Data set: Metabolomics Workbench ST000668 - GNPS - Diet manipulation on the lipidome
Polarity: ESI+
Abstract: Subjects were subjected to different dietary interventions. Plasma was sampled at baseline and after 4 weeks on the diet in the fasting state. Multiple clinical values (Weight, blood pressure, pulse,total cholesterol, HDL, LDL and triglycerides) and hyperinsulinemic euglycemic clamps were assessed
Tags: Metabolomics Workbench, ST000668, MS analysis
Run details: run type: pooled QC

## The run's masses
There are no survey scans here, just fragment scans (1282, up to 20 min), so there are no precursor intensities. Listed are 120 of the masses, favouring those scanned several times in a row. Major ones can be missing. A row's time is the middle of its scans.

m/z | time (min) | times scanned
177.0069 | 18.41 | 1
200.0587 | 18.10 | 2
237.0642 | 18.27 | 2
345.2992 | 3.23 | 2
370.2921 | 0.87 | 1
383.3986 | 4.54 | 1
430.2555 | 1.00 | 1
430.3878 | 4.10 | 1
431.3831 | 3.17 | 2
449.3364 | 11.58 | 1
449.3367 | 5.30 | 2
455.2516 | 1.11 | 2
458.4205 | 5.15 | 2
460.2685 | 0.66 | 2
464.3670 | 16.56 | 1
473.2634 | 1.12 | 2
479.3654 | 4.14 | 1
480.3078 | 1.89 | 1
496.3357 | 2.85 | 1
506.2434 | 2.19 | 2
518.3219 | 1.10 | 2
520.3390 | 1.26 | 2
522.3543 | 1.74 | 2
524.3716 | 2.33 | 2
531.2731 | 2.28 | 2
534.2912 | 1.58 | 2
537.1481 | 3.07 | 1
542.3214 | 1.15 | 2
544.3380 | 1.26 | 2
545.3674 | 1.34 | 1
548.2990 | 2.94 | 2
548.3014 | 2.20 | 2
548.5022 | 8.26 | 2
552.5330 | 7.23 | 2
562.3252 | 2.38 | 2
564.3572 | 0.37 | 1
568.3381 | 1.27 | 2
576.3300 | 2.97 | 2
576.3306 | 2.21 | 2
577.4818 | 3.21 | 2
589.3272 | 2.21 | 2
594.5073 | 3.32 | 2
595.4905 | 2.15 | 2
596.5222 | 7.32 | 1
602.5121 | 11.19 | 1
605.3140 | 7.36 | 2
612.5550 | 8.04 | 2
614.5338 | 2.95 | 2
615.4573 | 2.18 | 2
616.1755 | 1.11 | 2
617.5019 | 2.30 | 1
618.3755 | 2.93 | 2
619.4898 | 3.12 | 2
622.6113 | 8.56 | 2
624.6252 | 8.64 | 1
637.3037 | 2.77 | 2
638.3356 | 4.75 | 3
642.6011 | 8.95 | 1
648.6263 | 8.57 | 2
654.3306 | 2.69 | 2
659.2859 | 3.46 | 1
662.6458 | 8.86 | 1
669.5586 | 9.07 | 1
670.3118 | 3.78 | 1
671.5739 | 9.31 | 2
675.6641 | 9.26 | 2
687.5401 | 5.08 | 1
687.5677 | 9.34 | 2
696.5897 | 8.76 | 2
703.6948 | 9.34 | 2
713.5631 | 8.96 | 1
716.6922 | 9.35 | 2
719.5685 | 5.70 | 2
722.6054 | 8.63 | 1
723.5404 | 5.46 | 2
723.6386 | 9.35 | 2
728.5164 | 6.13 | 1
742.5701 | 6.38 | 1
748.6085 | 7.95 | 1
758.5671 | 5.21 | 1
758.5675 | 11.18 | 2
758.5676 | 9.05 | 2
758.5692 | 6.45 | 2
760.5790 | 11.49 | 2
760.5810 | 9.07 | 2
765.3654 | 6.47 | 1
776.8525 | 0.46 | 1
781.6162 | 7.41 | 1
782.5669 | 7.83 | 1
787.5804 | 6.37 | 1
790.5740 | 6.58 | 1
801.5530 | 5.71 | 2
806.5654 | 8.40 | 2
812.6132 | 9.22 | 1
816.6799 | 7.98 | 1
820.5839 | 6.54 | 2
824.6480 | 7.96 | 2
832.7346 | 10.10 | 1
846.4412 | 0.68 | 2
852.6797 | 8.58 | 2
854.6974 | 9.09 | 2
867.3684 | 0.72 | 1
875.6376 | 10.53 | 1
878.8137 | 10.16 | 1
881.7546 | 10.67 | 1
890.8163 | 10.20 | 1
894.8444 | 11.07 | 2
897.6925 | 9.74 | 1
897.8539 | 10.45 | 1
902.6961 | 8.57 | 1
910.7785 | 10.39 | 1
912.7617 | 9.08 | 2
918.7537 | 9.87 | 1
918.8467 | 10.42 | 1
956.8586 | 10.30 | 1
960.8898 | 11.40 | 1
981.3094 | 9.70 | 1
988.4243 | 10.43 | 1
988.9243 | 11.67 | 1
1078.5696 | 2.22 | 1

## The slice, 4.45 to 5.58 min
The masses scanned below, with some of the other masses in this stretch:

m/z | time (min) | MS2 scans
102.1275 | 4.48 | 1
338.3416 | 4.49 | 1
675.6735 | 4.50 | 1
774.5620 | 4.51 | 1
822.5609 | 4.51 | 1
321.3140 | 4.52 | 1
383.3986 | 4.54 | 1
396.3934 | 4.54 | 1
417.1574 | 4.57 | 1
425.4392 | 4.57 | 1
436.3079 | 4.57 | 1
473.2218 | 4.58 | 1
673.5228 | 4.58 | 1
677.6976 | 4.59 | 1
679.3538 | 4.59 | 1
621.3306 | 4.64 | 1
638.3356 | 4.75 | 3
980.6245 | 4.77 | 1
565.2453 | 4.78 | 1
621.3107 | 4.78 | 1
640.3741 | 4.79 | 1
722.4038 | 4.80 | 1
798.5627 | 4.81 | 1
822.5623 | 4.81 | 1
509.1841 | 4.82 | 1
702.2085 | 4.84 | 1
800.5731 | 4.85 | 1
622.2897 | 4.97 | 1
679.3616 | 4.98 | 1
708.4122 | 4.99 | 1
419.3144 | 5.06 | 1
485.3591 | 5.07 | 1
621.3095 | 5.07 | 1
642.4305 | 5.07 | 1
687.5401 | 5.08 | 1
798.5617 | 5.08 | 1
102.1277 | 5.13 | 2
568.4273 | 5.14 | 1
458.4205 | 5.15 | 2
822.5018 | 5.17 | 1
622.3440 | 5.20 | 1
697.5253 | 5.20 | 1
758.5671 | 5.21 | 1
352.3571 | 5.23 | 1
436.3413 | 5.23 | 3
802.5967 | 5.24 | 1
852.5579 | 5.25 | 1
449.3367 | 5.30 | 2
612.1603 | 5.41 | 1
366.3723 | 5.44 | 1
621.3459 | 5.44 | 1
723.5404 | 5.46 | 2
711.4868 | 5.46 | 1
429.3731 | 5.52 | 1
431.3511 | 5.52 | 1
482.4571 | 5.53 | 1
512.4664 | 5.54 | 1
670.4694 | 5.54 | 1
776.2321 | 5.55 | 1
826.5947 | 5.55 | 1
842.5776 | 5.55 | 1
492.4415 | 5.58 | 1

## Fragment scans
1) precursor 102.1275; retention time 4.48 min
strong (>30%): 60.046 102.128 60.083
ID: Tentative composition C6H16N+. Some main peaks are unassigned, so the spectrum may be mixed.

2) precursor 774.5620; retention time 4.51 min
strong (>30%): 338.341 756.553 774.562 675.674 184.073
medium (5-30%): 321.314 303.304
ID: A weak lead: PC 34:2;O, C42H80NO9P, [M+H]+. This scan alone may not settle the call. Estimated probability 0.69.
Assigned peaks: m/z 774.562 precursor; m/z 756.553 C42H79NO8P+ (H2O lost); m/z 338.341 C22H44NO+; m/z 321.314 C22H41O+; m/z 303.304 C22H39+; m/z 184.073 C5H15NO4P+

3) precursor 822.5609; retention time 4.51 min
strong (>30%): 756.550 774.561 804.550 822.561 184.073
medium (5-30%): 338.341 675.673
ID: Probably PC 38:6;O, C46H80NO9P, as [M+H]+. Estimated probability 0.84.
Assigned peaks: m/z 822.561 precursor; m/z 804.550 C46H79NO8P+ (H2O lost); m/z 756.550 C42H79NO8P+ (C4H2O lost); m/z 338.341 C22H44NO+; m/z 184.073 C5H15NO4P+

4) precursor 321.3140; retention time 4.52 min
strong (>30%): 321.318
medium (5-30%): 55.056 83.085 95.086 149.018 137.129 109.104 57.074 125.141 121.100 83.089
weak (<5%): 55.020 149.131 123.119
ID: Low-mass fragments fit 95.086 C7H11+, 83.085 C6H11+.

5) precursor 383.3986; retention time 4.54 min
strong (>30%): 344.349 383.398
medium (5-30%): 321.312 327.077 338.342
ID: Tentative composition C24H51N2O+. This scan alone may not settle the call. Some main peaks are unassigned, so the spectrum may be mixed.

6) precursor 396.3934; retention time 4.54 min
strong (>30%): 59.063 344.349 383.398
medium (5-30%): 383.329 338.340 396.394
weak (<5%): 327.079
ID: Tentative composition C24H50N3O+. This ion alone may not settle the call. Some main peaks are unassigned, so the spectrum may be mixed.

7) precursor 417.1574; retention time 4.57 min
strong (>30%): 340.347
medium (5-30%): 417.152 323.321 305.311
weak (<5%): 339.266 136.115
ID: Ion formula C19H31O6P2+; adduct and structure open. This scan alone may not settle the call. Some main peaks are unassigned, so the spectrum may be mixed.

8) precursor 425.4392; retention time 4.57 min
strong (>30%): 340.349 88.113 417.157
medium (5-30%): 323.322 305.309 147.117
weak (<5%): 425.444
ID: Low-mass fragments fit 147.117 C11H15+, 88.113 C5H14N+.

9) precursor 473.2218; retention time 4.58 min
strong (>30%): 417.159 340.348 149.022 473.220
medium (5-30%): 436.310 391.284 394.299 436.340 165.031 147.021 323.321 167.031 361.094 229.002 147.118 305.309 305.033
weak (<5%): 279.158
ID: Precursor loses C4H8 to 417.159. Low-mass fragments fit 147.118 C11H15+.

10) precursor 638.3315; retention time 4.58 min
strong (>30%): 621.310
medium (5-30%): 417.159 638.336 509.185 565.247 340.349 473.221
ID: Tentative composition C33H54NO7P2+. Estimated probability 0.59.
Assigned peaks: m/z 638.336 precursor; m/z 621.310 C33H51O7P2+ (NH3 lost); m/z 565.247 C29H43O7P2+ (C4H11N lost); m/z 509.185 C25H35O7P2+ (C8H19N lost); m/z 417.159 C19H31O6P2+
Candidates for C33H50O7P2 [M+NH4]+, with the chance of each: 39% CC(C)(C)c1ccc(OP2OCC3(CO2)COP(=O)(Oc2ccc(C(C)(C)C)cc2C(C)(C)C)OC3)c(C(C)(C)C)c1; 61% not listed

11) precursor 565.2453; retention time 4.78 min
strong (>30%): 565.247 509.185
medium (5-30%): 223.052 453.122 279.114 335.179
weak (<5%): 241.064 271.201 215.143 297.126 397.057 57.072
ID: Tentative composition C29H43O7P2+. Estimated probability 0.58.
Assigned peaks: m/z 565.247 precursor; m/z 509.185 C25H35O7P2+ (C4H8 lost); m/z 453.122 C21H27O7P2+ (C8H16 lost); m/z 397.057 C17H19O7P2+ (C12H24 lost); m/z 223.052 C11H12O3P+; m/z 215.143 C15H19O+

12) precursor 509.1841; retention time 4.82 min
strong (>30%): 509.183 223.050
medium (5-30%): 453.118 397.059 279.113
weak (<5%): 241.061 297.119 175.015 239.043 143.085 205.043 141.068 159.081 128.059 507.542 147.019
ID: Likely metal adduct ion. Estimated probability 0.66.

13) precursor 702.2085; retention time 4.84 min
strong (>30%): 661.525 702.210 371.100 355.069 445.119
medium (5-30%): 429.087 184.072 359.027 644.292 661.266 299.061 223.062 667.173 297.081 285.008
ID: Likely siloxane background ion. Estimated probability 0.95.

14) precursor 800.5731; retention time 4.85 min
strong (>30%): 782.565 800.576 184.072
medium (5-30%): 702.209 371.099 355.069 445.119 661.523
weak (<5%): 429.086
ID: A weak lead: PC 36:3;O, C44H82NO9P, [M+H]+. Estimated probability 0.64.
Assigned peaks: m/z 800.576 precursor; m/z 782.565 C44H81NO8P+ (H2O lost); m/z 184.072 C5H15NO4P+

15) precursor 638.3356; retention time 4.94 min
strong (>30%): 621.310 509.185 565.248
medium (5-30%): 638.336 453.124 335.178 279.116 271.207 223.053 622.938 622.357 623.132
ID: Tentative composition C33H54NO7P2+. Estimated probability 0.59.
Assigned peaks: m/z 638.336 precursor; m/z 621.310 C33H51O7P2+ (NH3 lost); m/z 565.248 C29H43O7P2+ (C4H11N lost); m/z 509.185 C25H35O7P2+ (C8H19N lost); m/z 453.124 C21H27O7P2+ (C12H27N lost); m/z 271.207 C19H27O+
Candidates for C33H50O7P2 [M+NH4]+, with the chance of each: 39% CC(C)(C)c1ccc(OP2OCC3(CO2)COP(=O)(Oc2ccc(C(C)(C)C)cc2C(C)(C)C)OC3)c(C(C)(C)C)c1; 61% not listed

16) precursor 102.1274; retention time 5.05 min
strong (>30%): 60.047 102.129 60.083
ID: Tentative composition C6H16N+. Some main peaks are unassigned, so the spectrum may be mixed.

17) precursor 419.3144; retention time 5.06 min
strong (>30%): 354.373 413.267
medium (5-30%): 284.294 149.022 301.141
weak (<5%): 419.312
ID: Ion formula C26H43O4+; adduct and structure open. This scan alone may not settle the call. Some main peaks are unassigned, so the spectrum may be mixed.

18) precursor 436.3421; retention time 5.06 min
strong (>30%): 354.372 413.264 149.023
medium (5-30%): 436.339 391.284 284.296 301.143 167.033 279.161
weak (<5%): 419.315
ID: Ion formula C26H46NO4+; adduct and structure open. This scan alone may not settle the call. Some main peaks are unassigned, so the spectrum may be mixed.

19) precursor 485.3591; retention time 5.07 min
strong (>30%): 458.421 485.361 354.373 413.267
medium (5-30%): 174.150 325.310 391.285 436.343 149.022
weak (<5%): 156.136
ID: Ion formula C29H50NaO4+; adduct and structure open. This ion alone may not settle the call. Some main peaks are unassigned, so the spectrum may be mixed.

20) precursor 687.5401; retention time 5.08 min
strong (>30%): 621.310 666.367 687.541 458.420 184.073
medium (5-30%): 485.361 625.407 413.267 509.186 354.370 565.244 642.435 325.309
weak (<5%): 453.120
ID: Tentative composition C38H76N2O6P+. Some main peaks are unassigned, so the spectrum may be mixed.

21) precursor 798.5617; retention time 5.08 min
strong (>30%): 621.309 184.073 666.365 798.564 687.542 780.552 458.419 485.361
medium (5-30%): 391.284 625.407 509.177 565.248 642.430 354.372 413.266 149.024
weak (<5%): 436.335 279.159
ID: Tentative composition C44H81NO9P+.

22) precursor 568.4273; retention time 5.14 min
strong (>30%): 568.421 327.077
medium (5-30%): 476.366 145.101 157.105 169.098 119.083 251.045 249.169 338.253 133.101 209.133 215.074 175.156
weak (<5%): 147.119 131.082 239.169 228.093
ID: Low-mass fragments fit 145.101 C11H13+, 133.101 C10H13+.

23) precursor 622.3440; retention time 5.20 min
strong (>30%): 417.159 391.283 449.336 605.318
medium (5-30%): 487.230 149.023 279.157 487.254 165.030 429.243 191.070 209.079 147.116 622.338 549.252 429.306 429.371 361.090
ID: Precursor loses NH3 to 605.318. Low-mass fragments fit 147.116 C11H15+.

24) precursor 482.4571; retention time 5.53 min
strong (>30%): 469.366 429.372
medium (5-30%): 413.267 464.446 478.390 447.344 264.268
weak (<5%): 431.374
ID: Tentative composition C30H60NO3+. This scan alone may not settle the call. Some main peaks are unassigned, so the spectrum may be mixed.

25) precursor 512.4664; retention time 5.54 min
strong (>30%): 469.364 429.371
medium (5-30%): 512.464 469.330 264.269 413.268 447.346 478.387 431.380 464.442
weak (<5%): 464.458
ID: Tentative composition C31H62NO4+. Some main peaks are unassigned, so the spectrum may be mixed.

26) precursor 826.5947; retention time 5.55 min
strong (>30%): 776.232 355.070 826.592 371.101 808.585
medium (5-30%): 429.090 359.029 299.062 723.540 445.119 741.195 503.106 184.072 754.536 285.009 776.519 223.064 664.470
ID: Tentative composition C46H85NO9P+. This ion alone may not settle the call.

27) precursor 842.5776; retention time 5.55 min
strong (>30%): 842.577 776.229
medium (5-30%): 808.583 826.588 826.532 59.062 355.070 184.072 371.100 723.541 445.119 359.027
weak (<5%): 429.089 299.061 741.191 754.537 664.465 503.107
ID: Tentative composition C50H76N5O6+. This ion alone may not settle the call.

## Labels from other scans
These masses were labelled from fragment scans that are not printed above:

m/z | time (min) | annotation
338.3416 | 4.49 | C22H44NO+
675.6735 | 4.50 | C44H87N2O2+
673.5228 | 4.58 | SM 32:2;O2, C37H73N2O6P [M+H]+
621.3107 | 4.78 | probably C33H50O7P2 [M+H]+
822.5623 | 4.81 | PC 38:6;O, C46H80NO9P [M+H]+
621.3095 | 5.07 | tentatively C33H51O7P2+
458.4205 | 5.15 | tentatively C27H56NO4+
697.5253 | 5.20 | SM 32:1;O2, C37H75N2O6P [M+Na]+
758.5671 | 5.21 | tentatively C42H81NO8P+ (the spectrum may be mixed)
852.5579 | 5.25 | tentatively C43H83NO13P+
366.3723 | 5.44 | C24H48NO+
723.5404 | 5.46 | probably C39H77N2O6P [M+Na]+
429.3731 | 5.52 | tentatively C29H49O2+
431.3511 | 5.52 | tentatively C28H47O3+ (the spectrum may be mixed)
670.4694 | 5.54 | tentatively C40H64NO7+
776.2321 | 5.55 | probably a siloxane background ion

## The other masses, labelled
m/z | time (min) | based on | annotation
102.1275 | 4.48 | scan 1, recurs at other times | tentatively C6H16N+ (the spectrum may be mixed) (perhaps background, or a peak's tail)
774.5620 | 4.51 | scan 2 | tentatively PC 34:2;O, C42H80NO9P [M+H]+
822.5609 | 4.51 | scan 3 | likely PC 38:6;O, C46H80NO9P [M+H]+
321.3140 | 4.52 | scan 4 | unknown
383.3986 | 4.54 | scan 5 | tentatively C24H51N2O+ (the spectrum may be mixed)
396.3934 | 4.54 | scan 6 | tentatively C24H50N3O+ (the spectrum may be mixed)
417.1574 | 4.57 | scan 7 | probably C19H31O6P2+ (the spectrum may be mixed)
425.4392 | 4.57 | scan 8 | unknown
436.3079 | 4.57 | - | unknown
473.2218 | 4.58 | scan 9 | unknown
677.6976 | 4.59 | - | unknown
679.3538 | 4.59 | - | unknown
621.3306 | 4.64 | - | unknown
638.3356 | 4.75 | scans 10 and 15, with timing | probably [M+NH4]+ of the molecule that gives 621.3107 (C33H50O7P2)
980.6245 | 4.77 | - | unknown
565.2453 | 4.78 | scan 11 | tentatively C29H43O7P2+
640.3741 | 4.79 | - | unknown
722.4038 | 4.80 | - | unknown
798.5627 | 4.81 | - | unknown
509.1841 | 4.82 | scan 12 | probably a metal adduct ion
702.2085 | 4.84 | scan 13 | probably a siloxane background ion
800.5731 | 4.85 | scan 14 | tentatively PC 36:3;O, C44H82NO9P [M+H]+
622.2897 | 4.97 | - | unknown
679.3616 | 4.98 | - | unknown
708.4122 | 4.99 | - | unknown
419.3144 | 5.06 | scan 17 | probably C26H43O4+ (the spectrum may be mixed)
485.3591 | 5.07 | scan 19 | probably C29H50NaO4+ (the spectrum may be mixed)
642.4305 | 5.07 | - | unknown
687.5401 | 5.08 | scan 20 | tentatively C38H76N2O6P+ (the spectrum may be mixed)
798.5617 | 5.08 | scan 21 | tentatively C44H81NO9P+
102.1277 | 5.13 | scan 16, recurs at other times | tentatively C6H16N+ (the spectrum may be mixed) (perhaps background, or a peak's tail)
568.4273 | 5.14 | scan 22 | unknown
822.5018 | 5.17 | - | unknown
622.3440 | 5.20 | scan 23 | unknown
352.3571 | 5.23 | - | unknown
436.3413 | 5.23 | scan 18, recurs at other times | probably C26H46NO4+ (the spectrum may be mixed) (perhaps background, or a peak's tail)
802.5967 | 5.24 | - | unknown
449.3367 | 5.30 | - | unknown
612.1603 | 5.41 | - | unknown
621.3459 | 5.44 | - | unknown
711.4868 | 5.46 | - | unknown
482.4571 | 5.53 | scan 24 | tentatively C30H60NO3+ (the spectrum may be mixed)
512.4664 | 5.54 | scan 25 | tentatively C31H62NO4+ (the spectrum may be mixed)
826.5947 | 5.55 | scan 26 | tentatively C46H85NO9P+
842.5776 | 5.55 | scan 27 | tentatively C50H76N5O6+
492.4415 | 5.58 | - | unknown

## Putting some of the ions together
- At 4.78 min, 2 masses probably come from one molecule, C33H50O7P2: 621.3107 [M+H]+ and 638.3356 [M+NH4]+.